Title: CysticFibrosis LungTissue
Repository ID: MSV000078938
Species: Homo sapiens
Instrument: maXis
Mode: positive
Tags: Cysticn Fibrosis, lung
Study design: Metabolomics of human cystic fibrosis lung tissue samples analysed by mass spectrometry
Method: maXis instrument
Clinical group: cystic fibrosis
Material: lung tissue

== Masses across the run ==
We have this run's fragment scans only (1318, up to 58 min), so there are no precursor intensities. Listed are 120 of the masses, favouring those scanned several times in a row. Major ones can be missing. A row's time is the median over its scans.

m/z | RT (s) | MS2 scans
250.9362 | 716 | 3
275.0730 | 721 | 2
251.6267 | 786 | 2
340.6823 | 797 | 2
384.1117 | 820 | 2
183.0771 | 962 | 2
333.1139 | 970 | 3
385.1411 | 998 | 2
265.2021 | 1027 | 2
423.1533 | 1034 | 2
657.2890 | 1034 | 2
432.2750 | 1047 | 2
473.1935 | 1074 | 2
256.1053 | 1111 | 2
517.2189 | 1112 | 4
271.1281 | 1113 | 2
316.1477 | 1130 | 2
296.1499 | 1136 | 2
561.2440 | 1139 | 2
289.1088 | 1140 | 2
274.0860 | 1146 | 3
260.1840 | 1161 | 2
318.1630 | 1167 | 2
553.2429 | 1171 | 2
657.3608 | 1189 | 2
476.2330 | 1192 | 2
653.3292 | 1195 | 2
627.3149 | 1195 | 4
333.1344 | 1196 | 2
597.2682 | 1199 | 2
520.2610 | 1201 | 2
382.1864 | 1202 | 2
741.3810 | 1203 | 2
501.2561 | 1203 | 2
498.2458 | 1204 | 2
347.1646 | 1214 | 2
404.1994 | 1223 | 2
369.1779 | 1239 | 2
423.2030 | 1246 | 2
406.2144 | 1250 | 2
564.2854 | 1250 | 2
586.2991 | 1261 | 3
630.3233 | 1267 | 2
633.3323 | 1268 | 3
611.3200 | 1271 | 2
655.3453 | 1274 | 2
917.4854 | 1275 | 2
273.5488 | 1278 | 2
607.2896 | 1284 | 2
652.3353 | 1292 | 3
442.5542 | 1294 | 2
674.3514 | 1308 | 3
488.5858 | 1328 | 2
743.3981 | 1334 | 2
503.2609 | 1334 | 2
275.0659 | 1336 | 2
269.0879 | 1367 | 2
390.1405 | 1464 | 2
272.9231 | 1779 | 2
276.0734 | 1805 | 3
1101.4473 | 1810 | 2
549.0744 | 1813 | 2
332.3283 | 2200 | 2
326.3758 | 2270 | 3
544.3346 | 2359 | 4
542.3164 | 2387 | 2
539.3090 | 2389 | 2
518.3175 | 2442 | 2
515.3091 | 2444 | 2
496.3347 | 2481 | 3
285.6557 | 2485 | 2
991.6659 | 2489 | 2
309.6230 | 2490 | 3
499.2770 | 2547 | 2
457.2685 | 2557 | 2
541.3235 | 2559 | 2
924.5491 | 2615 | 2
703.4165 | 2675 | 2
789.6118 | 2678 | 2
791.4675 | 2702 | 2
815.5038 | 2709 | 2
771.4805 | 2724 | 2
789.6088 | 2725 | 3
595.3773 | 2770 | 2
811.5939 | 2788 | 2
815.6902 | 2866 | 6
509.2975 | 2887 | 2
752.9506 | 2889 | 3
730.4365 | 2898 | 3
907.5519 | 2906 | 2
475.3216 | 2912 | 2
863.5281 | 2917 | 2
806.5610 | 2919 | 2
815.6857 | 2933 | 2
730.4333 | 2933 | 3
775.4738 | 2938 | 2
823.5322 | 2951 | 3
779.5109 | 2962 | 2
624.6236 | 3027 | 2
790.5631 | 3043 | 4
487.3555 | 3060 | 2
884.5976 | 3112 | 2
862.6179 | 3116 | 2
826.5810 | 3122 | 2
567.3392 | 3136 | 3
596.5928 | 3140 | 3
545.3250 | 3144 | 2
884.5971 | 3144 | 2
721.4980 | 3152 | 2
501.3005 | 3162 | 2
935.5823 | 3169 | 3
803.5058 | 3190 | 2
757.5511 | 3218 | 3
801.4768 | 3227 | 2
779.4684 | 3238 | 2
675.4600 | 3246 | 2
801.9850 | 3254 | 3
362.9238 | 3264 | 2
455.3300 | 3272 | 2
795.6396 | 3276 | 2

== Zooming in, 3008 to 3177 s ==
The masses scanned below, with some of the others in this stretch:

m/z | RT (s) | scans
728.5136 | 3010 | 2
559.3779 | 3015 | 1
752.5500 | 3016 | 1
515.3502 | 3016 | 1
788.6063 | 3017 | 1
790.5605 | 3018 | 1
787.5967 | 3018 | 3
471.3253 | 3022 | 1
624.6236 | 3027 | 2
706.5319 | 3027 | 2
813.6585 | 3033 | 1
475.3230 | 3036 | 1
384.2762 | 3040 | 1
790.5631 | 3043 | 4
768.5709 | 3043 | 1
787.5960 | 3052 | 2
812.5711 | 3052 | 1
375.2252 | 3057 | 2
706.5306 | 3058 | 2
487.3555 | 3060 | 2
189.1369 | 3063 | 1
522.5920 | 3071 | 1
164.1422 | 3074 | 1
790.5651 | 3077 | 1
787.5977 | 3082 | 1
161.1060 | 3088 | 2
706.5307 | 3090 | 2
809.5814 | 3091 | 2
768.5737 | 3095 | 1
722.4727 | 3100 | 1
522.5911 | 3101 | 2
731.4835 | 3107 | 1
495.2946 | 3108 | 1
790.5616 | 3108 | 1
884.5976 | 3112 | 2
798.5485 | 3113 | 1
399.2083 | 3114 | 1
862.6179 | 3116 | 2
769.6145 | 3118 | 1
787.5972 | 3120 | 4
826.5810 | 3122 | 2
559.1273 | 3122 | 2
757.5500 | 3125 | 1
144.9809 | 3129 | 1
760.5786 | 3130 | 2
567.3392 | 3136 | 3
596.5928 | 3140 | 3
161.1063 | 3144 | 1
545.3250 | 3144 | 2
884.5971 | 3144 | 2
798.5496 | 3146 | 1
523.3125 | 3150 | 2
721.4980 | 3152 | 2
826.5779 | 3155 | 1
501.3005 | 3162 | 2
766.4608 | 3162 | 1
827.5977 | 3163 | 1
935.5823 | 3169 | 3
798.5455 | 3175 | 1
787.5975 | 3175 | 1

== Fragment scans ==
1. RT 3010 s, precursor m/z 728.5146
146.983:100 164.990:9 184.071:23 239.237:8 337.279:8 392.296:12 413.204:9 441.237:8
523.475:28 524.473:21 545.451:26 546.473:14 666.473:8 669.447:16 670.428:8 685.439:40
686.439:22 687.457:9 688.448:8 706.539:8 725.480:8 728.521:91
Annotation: Tentative composition C38H76NNaO8P+. (p = 0.58).
Assigned peaks:
239.237 C16H31O+
413.204 C19H35NaO6P+
441.237 C21H39NaO6P+
669.447 C35H67NaO8P+
728.521 precursor

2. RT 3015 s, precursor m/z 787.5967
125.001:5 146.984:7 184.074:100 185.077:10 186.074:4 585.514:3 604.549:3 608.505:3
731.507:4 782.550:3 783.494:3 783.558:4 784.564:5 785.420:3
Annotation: Ion C43H84N2O8P+, likely [M+NH4]+ of C43H80NO8P; structure open. This scan alone may not settle the call. (p = 0.89).
Assigned peaks:
125.001 C2H6O4P+
146.984 C4H4O4P+

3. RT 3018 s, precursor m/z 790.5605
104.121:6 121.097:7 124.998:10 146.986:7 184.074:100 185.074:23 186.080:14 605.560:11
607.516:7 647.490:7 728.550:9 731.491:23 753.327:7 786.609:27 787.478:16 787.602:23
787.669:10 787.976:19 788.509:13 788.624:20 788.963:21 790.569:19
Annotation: A weak lead: PC 34:2;O2, C42H80NO10P, [M+H]+.

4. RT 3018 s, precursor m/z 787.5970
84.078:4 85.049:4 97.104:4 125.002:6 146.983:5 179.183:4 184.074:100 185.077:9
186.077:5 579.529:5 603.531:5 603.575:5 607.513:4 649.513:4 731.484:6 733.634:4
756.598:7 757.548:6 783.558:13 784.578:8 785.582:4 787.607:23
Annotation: Ion C43H84N2O8P+, likely [M+NH4]+ of C43H80NO8P; structure open. (p = 0.90).
Assigned peaks:
146.983 C4H4O4P+
757.548 C41H78N2O8P+

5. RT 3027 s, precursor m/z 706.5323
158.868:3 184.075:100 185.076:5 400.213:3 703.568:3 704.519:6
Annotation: Ion C38H77NO8P+, likely [M+H]+ of C38H76NO8P; structure open. (p = 0.96) Likely class: Glycerophospholipids.

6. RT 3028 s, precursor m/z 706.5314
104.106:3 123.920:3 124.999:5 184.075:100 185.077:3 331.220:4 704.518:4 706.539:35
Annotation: Ion C38H77NO8P+, likely [M+H]+ of C38H76NO8P; structure open. (p = 0.96). Likely class: Glycerophospholipids.
Assigned peaks:
124.999 C2H6O4P+
706.539 precursor

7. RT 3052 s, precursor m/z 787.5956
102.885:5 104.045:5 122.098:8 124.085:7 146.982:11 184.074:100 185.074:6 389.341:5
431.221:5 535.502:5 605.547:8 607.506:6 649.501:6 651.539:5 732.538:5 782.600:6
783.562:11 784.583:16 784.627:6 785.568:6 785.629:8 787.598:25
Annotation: Tentative composition C43H84N2O8P+.
Assigned peaks:
122.098 C8H12N+
787.598 precursor

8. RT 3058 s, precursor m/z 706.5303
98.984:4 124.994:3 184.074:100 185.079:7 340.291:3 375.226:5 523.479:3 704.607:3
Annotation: Ion C38H77NO8P+, likely [M+H]+ of C38H76NO8P; structure open. (p = 0.97) Likely class: Glycerophospholipids.

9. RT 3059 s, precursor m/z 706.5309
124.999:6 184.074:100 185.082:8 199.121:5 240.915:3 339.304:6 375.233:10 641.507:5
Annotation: Ion C38H77NO8P+, likely [M+H]+ of C38H76NO8P; structure open. (p = 0.96). Likely class: Glycerophospholipids.
Assigned peaks:
124.999 C2H6O4P+
185.082 C9H13O4+
339.304 C25H39+

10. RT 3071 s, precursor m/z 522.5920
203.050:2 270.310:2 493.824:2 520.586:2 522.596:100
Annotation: Tentative composition C36H76N+. This scan alone may not settle the call.

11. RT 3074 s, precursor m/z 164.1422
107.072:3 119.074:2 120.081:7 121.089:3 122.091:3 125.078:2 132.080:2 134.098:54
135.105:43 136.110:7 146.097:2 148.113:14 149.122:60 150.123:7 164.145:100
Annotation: Ion C11H18N+, likely [M+H]+ of C11H17N; structure open. (p = 0.96).
Assigned peaks:
120.081 C8H10N+
134.098 C9H12N+
148.113 C10H14N+
164.145 precursor

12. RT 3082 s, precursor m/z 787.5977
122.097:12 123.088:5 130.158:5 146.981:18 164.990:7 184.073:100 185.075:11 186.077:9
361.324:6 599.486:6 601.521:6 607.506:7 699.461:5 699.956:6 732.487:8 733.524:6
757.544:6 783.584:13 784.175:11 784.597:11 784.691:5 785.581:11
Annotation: Tentative composition C43H84N2O8P+.
Assigned peaks:
122.097 C8H12N+
130.158 C8H20N+
184.073 C5H15NO4P+
757.544 C41H78N2O8P+

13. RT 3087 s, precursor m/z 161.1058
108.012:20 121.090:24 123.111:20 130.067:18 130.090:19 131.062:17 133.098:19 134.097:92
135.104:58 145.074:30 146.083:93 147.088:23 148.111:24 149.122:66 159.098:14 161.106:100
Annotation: Ion C10H13N2+, likely [M+H]+ of C10H12N2; structure open. (p = 0.73).
Assigned peaks:
130.067 C9H8N+
131.062 C8H7N2+
134.097 C9H12N+
161.106 precursor

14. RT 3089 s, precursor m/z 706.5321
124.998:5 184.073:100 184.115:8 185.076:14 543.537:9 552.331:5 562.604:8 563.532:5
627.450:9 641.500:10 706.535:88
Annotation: Ion C38H77NO8P+, likely [M+H]+ of C38H76NO8P; structure open. (p = 0.92). Likely class: Glycerophospholipids.
Assigned peaks:
184.073 C5H15NO4P+
543.537 C34H71O4+
706.535 precursor

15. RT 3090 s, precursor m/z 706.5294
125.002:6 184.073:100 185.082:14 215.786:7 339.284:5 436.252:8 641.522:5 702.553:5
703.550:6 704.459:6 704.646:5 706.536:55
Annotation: Ion C38H77NO8P+, likely [M+H]+ of C38H76NO8P; structure open. (p = 0.93). Likely class: Glycerophospholipids.
Assigned peaks:
125.002 C2H6O4P+
184.073 C5H15NO4P+
185.082 C9H13O4+
706.536 precursor

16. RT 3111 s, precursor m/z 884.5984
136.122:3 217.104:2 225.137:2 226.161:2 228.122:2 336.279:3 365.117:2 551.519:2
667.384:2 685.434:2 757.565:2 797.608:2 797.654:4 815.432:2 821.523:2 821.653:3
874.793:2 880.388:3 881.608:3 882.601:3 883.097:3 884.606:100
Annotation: Tentative composition C46H87NNaO13+. This ion alone may not settle the call.

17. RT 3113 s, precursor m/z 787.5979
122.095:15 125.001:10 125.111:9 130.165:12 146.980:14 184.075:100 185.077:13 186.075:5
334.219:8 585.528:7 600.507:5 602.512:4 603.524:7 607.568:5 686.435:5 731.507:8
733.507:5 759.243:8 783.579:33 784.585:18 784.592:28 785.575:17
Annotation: Tentative composition C43H84N2O8P+.

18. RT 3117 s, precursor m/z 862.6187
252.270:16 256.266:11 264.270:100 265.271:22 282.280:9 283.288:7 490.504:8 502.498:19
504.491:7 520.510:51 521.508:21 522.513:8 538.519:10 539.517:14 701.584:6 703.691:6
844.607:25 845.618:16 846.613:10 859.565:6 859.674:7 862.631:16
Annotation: A weak lead: Hex2Cer 34:1;O2, C46H87NO13, [M+H]+. (p = 0.60).
Assigned peaks:
252.270 C17H34N+
256.266 C16H34NO+
264.270 C18H34N+
282.280 C18H36NO+
490.504 C33H64NO+
502.498 C34H64NO+
520.510 C34H66NO2+
538.519 C34H68NO3+
844.607 C46H86NO12+
862.631 precursor

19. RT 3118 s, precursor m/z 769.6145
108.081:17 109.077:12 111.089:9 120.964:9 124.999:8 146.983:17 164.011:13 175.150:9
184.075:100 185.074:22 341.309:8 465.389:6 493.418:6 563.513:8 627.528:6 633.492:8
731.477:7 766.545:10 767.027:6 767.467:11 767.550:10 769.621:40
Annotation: Tentative composition C44H86N2O6P+. (p = 0.57).
Assigned peaks:
108.081 C7H10N+
146.983 C4H4O4P+
164.011 C4H7NO4P+
175.150 C13H19+
633.492 C34H70N2O6P+
769.621 precursor

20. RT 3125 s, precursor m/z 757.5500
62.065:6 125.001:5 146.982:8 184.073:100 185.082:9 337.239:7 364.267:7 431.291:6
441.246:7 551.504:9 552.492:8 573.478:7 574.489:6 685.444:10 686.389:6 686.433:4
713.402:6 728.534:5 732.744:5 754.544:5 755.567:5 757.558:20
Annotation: Tentative composition C41H78N2O8P+. (p = 0.58).
Assigned peaks:
125.001 C2H6O4P+
184.073 C5H15NO4P+
757.558 precursor

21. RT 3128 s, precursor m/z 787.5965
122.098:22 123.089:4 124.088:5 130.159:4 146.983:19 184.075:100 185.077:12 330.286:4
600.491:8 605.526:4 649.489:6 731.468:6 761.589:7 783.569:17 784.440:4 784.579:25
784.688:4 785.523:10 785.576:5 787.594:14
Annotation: Ion C43H84N2O8P+, likely [M+NH4]+ of C43H80NO8P; structure open. (p = 0.92).
Assigned peaks:
122.098 C8H12N+
130.159 C8H20N+
146.983 C4H4O4P+
761.589 C41H82N2O8P+
787.594 precursor

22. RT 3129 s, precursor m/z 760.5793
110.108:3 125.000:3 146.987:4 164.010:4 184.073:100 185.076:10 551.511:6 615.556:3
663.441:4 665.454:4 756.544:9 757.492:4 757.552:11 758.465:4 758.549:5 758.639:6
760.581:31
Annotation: Lipid PC 34:1 (C42H82NO8P, [M+H]+); chains and positions are not fixed. (p = 1.00).
Assigned peaks:
164.010 C4H7NO4P+
184.073 C5H15NO4P+
760.581 precursor

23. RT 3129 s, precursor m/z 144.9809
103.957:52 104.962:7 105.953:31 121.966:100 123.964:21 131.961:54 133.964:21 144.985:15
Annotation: Reads as inorganic or metal-containing ion. (p = 0.80)

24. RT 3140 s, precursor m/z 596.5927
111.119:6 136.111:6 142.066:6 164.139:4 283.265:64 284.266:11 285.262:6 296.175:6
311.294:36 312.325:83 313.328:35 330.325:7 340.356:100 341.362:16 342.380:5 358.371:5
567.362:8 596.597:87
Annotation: Ion formula C38H78NO3+; adduct and structure open. (p = 1.00).
Assigned peaks:
111.119 C8H15+
283.265 C18H35O2+
311.294 C20H39O2+
312.325 C20H42NO+
340.356 C22H46NO+
358.371 C22H48NO2+
596.597 precursor

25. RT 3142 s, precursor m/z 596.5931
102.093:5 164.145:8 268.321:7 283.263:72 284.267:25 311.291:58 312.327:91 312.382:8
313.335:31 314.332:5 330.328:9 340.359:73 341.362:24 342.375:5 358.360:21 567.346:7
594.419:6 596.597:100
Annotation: Ion formula C38H78NO3+; adduct and structure open. (p = 1.00). Likely class: Fatty Acyls.
Assigned peaks:
164.145 C11H18N+
283.263 C18H35O2+
312.327 C20H42NO+
340.359 C22H46NO+
342.375 C22H48NO+
596.597 precursor

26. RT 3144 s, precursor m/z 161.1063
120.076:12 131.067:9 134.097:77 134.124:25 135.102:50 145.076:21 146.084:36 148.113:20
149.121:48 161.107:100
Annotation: Ion C10H13N2+, likely [M+H]+ of C10H12N2; structure open.

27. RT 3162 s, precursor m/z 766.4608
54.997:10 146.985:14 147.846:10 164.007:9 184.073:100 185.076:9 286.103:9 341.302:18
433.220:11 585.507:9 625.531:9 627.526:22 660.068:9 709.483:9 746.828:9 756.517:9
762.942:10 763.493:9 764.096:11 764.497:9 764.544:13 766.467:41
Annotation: Tentative composition C41H69NO10P+. (p = 0.58).
Assigned peaks:
146.985 C4H4O4P+
184.073 C5H15NO4P+
341.302 C21H41O3+
766.467 precursor

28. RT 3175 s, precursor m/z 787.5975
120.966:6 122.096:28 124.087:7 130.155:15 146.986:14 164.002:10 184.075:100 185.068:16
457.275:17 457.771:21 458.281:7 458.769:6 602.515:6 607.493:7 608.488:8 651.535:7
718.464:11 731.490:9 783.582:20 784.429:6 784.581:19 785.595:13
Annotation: Tentative composition C43H84N2O8P+.
Assigned peaks:
122.096 C8H12N+
146.986 C4H4O4P+
185.068 C4H14N2O4P+
602.515 C38H68NO4+

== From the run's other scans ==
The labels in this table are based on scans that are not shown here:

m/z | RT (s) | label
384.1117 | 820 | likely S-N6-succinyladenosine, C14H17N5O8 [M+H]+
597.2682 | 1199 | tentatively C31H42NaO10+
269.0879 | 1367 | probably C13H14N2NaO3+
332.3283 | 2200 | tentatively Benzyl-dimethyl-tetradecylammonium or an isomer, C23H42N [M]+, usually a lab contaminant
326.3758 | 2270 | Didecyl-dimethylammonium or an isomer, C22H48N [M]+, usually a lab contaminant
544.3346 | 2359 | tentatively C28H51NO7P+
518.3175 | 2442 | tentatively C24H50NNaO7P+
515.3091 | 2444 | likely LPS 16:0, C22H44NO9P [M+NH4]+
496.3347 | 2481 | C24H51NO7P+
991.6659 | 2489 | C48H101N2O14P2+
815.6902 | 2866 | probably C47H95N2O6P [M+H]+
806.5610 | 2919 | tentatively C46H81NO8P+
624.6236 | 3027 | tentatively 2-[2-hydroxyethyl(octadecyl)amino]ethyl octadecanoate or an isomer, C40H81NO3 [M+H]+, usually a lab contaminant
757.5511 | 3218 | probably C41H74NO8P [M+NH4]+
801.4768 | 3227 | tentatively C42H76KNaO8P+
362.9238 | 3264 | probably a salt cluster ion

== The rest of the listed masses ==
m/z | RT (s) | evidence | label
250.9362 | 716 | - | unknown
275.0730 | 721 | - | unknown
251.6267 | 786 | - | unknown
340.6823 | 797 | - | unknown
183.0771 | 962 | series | likely a PEG-type polymer or detergent, in a series 44.026 Da apart in neutral mass
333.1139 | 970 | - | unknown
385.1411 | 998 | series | likely a PEG-type polymer or detergent, in a series 44.026 Da apart in neutral mass
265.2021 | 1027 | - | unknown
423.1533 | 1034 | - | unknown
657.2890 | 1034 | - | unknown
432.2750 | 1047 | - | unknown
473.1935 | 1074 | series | likely a PEG-type polymer or detergent, in a series 44.026 Da apart in neutral mass
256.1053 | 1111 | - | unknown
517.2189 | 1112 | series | likely a PEG-type polymer or detergent, in a series 44.026 Da apart in neutral mass
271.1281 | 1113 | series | likely a PEG-type polymer or detergent, in a series 44.026 Da apart in neutral mass
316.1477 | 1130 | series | likely a PEG-type polymer or detergent, in a series 44.026 Da apart in neutral mass
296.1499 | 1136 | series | likely a PEG-type polymer or detergent, in a series 44.026 Da apart in neutral mass
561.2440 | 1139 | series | likely a PEG-type polymer or detergent, in a series 44.026 Da apart in neutral mass
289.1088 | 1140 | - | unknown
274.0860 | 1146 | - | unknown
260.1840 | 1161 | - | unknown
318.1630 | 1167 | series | likely a PEG-type polymer or detergent, in a series 44.026 Da apart in neutral mass
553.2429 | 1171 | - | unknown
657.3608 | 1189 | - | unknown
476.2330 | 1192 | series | likely a PEG-type polymer or detergent, in a series 44.026 Da apart in neutral mass
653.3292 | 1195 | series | likely a PEG-type polymer or detergent, in a series 44.026 Da apart in neutral mass
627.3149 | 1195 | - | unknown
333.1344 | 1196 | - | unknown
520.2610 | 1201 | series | likely a PEG-type polymer or detergent, in a series 44.026 Da apart in neutral mass
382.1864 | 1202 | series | likely a PEG-type polymer or detergent, in a series 44.026 Da apart in neutral mass
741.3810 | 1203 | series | likely a PEG-type polymer or detergent, in a series 44.026 Da apart in neutral mass
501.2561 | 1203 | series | likely a PEG-type polymer or detergent, in a series 44.026 Da apart in neutral mass
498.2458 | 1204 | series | likely a PEG-type polymer or detergent, in a series 44.026 Da apart in neutral mass
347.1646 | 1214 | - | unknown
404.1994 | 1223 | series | likely a PEG-type polymer or detergent, in a series 44.026 Da apart in neutral mass
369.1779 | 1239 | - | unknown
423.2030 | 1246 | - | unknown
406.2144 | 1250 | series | likely a PEG-type polymer or detergent, in a series 44.026 Da apart in neutral mass
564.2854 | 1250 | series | likely a PEG-type polymer or detergent, in a series 44.026 Da apart in neutral mass
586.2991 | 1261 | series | likely a PEG-type polymer or detergent, in a series 44.026 Da apart in neutral mass
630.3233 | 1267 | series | likely a PEG-type polymer or detergent, in a series 44.026 Da apart in neutral mass
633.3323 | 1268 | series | likely a PEG-type polymer or detergent, in a series 44.026 Da apart in neutral mass
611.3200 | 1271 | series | likely a PEG-type polymer or detergent, in a series 44.026 Da apart in neutral mass
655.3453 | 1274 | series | likely a PEG-type polymer or detergent, in a series 44.026 Da apart in neutral mass
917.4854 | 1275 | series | likely a PEG-type polymer or detergent, in a series 44.026 Da apart in neutral mass
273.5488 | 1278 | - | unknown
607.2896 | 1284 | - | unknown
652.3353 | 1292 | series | likely a PEG-type polymer or detergent, in a series 44.026 Da apart in neutral mass
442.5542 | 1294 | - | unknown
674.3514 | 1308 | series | likely a PEG-type polymer or detergent, in a series 44.026 Da apart in neutral mass
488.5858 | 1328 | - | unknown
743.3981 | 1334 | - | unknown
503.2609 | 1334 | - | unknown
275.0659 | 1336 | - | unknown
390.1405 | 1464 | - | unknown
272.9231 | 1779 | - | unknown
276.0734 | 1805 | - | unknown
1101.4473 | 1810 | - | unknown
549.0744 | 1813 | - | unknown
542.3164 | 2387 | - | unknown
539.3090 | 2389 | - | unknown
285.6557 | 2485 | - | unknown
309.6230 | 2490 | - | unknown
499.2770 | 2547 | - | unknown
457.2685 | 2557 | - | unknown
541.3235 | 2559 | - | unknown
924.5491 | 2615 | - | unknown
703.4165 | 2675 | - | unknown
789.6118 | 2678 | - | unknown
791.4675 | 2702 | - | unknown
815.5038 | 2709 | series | likely a PEG-type polymer or detergent, in a series 44.026 Da apart in neutral mass
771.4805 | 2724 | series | likely a PEG-type polymer or detergent, in a series 44.026 Da apart in neutral mass
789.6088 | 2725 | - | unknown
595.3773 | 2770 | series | likely a PEG-type polymer or detergent, in a series 44.026 Da apart in neutral mass
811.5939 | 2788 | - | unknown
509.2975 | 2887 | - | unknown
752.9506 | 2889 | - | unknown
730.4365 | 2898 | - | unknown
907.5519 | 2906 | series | likely a PEG-type polymer or detergent, in a series 44.026 Da apart in neutral mass
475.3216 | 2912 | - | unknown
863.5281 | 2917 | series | likely a PEG-type polymer or detergent, in a series 44.026 Da apart in neutral mass
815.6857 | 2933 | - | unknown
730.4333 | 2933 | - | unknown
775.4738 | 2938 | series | likely a PEG-type polymer or detergent, in a series 44.026 Da apart in neutral mass
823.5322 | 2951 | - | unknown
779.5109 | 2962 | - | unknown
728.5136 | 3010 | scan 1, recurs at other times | tentatively C38H76NNaO8P+ (perhaps background, or a peak's tail)
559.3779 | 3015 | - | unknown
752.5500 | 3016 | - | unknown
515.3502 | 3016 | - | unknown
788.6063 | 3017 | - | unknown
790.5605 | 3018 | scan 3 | tentatively PC 34:2;O2, C42H80NO10P [M+H]+
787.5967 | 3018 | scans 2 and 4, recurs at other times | probably C43H80NO8P [M+NH4]+ (perhaps background, or a peak's tail)
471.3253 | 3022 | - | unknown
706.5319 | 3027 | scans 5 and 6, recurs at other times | probably C38H76NO8P [M+H]+ (perhaps background, or a peak's tail)
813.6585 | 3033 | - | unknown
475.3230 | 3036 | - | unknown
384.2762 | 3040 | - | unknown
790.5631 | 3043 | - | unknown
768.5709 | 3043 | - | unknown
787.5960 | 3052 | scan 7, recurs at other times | tentatively C43H84N2O8P+ (perhaps background, or a peak's tail)
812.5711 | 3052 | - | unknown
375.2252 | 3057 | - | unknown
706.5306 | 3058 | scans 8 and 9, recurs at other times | probably C38H76NO8P [M+H]+ (perhaps background, or a peak's tail)
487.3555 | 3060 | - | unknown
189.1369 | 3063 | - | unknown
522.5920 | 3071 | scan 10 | tentatively C36H76N+
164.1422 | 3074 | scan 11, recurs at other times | probably C11H17N [M+H]+ (perhaps background, or a peak's tail)
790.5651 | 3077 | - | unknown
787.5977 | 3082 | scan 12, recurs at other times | tentatively C43H84N2O8P+ (perhaps background, or a peak's tail)
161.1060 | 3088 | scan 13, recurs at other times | probably C10H12N2 [M+H]+ (perhaps background, or a peak's tail)
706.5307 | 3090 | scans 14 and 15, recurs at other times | probably C38H76NO8P [M+H]+ (perhaps background, or a peak's tail)
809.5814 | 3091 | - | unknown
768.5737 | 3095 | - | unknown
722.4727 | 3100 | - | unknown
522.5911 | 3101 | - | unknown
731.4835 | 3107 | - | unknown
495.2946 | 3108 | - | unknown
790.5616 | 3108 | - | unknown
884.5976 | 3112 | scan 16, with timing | probably [M+Na]+ of the molecule that gives 862.6179 (tentatively Hex2Cer 34:1;O2)
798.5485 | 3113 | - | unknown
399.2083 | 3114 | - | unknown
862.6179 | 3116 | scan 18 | tentatively Hex2Cer 34:1;O2, C46H87NO13 [M+H]+
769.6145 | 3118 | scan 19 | tentatively C44H86N2O6P+
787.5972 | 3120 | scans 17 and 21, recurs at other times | probably C43H80NO8P [M+NH4]+ (perhaps background, or a peak's tail)
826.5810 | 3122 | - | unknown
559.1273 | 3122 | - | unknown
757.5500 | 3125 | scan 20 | tentatively C41H78N2O8P+
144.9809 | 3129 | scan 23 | probably an inorganic or metal-containing ion
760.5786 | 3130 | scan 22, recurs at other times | PC 34:1, C42H82NO8P [M+H]+ (perhaps background, or a peak's tail)
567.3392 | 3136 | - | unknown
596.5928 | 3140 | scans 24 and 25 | C38H78NO3+
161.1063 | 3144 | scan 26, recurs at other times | probably C10H12N2 [M+H]+ (perhaps background, or a peak's tail)
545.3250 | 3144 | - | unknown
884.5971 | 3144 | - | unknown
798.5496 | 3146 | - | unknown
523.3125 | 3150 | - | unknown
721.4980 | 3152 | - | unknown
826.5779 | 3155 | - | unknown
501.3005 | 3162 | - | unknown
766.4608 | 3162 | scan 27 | tentatively C41H69NO10P+
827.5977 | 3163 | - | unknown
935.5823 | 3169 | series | likely a PEG-type polymer or detergent, in a series 44.026 Da apart in neutral mass
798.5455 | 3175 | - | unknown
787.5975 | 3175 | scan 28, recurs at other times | tentatively C43H84N2O8P+ (perhaps background, or a peak's tail)
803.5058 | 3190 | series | likely a PEG-type polymer or detergent, in a series 44.026 Da apart in neutral mass
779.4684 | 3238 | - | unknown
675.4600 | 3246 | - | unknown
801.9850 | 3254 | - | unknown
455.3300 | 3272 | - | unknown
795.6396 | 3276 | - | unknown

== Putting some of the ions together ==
- At 3116 s, 2 masses probably come from one molecule, tentatively Hex2Cer 34:1;O2 (C46H87NO13): 862.6179 [M+H]+ and 884.5976 [M+Na]+.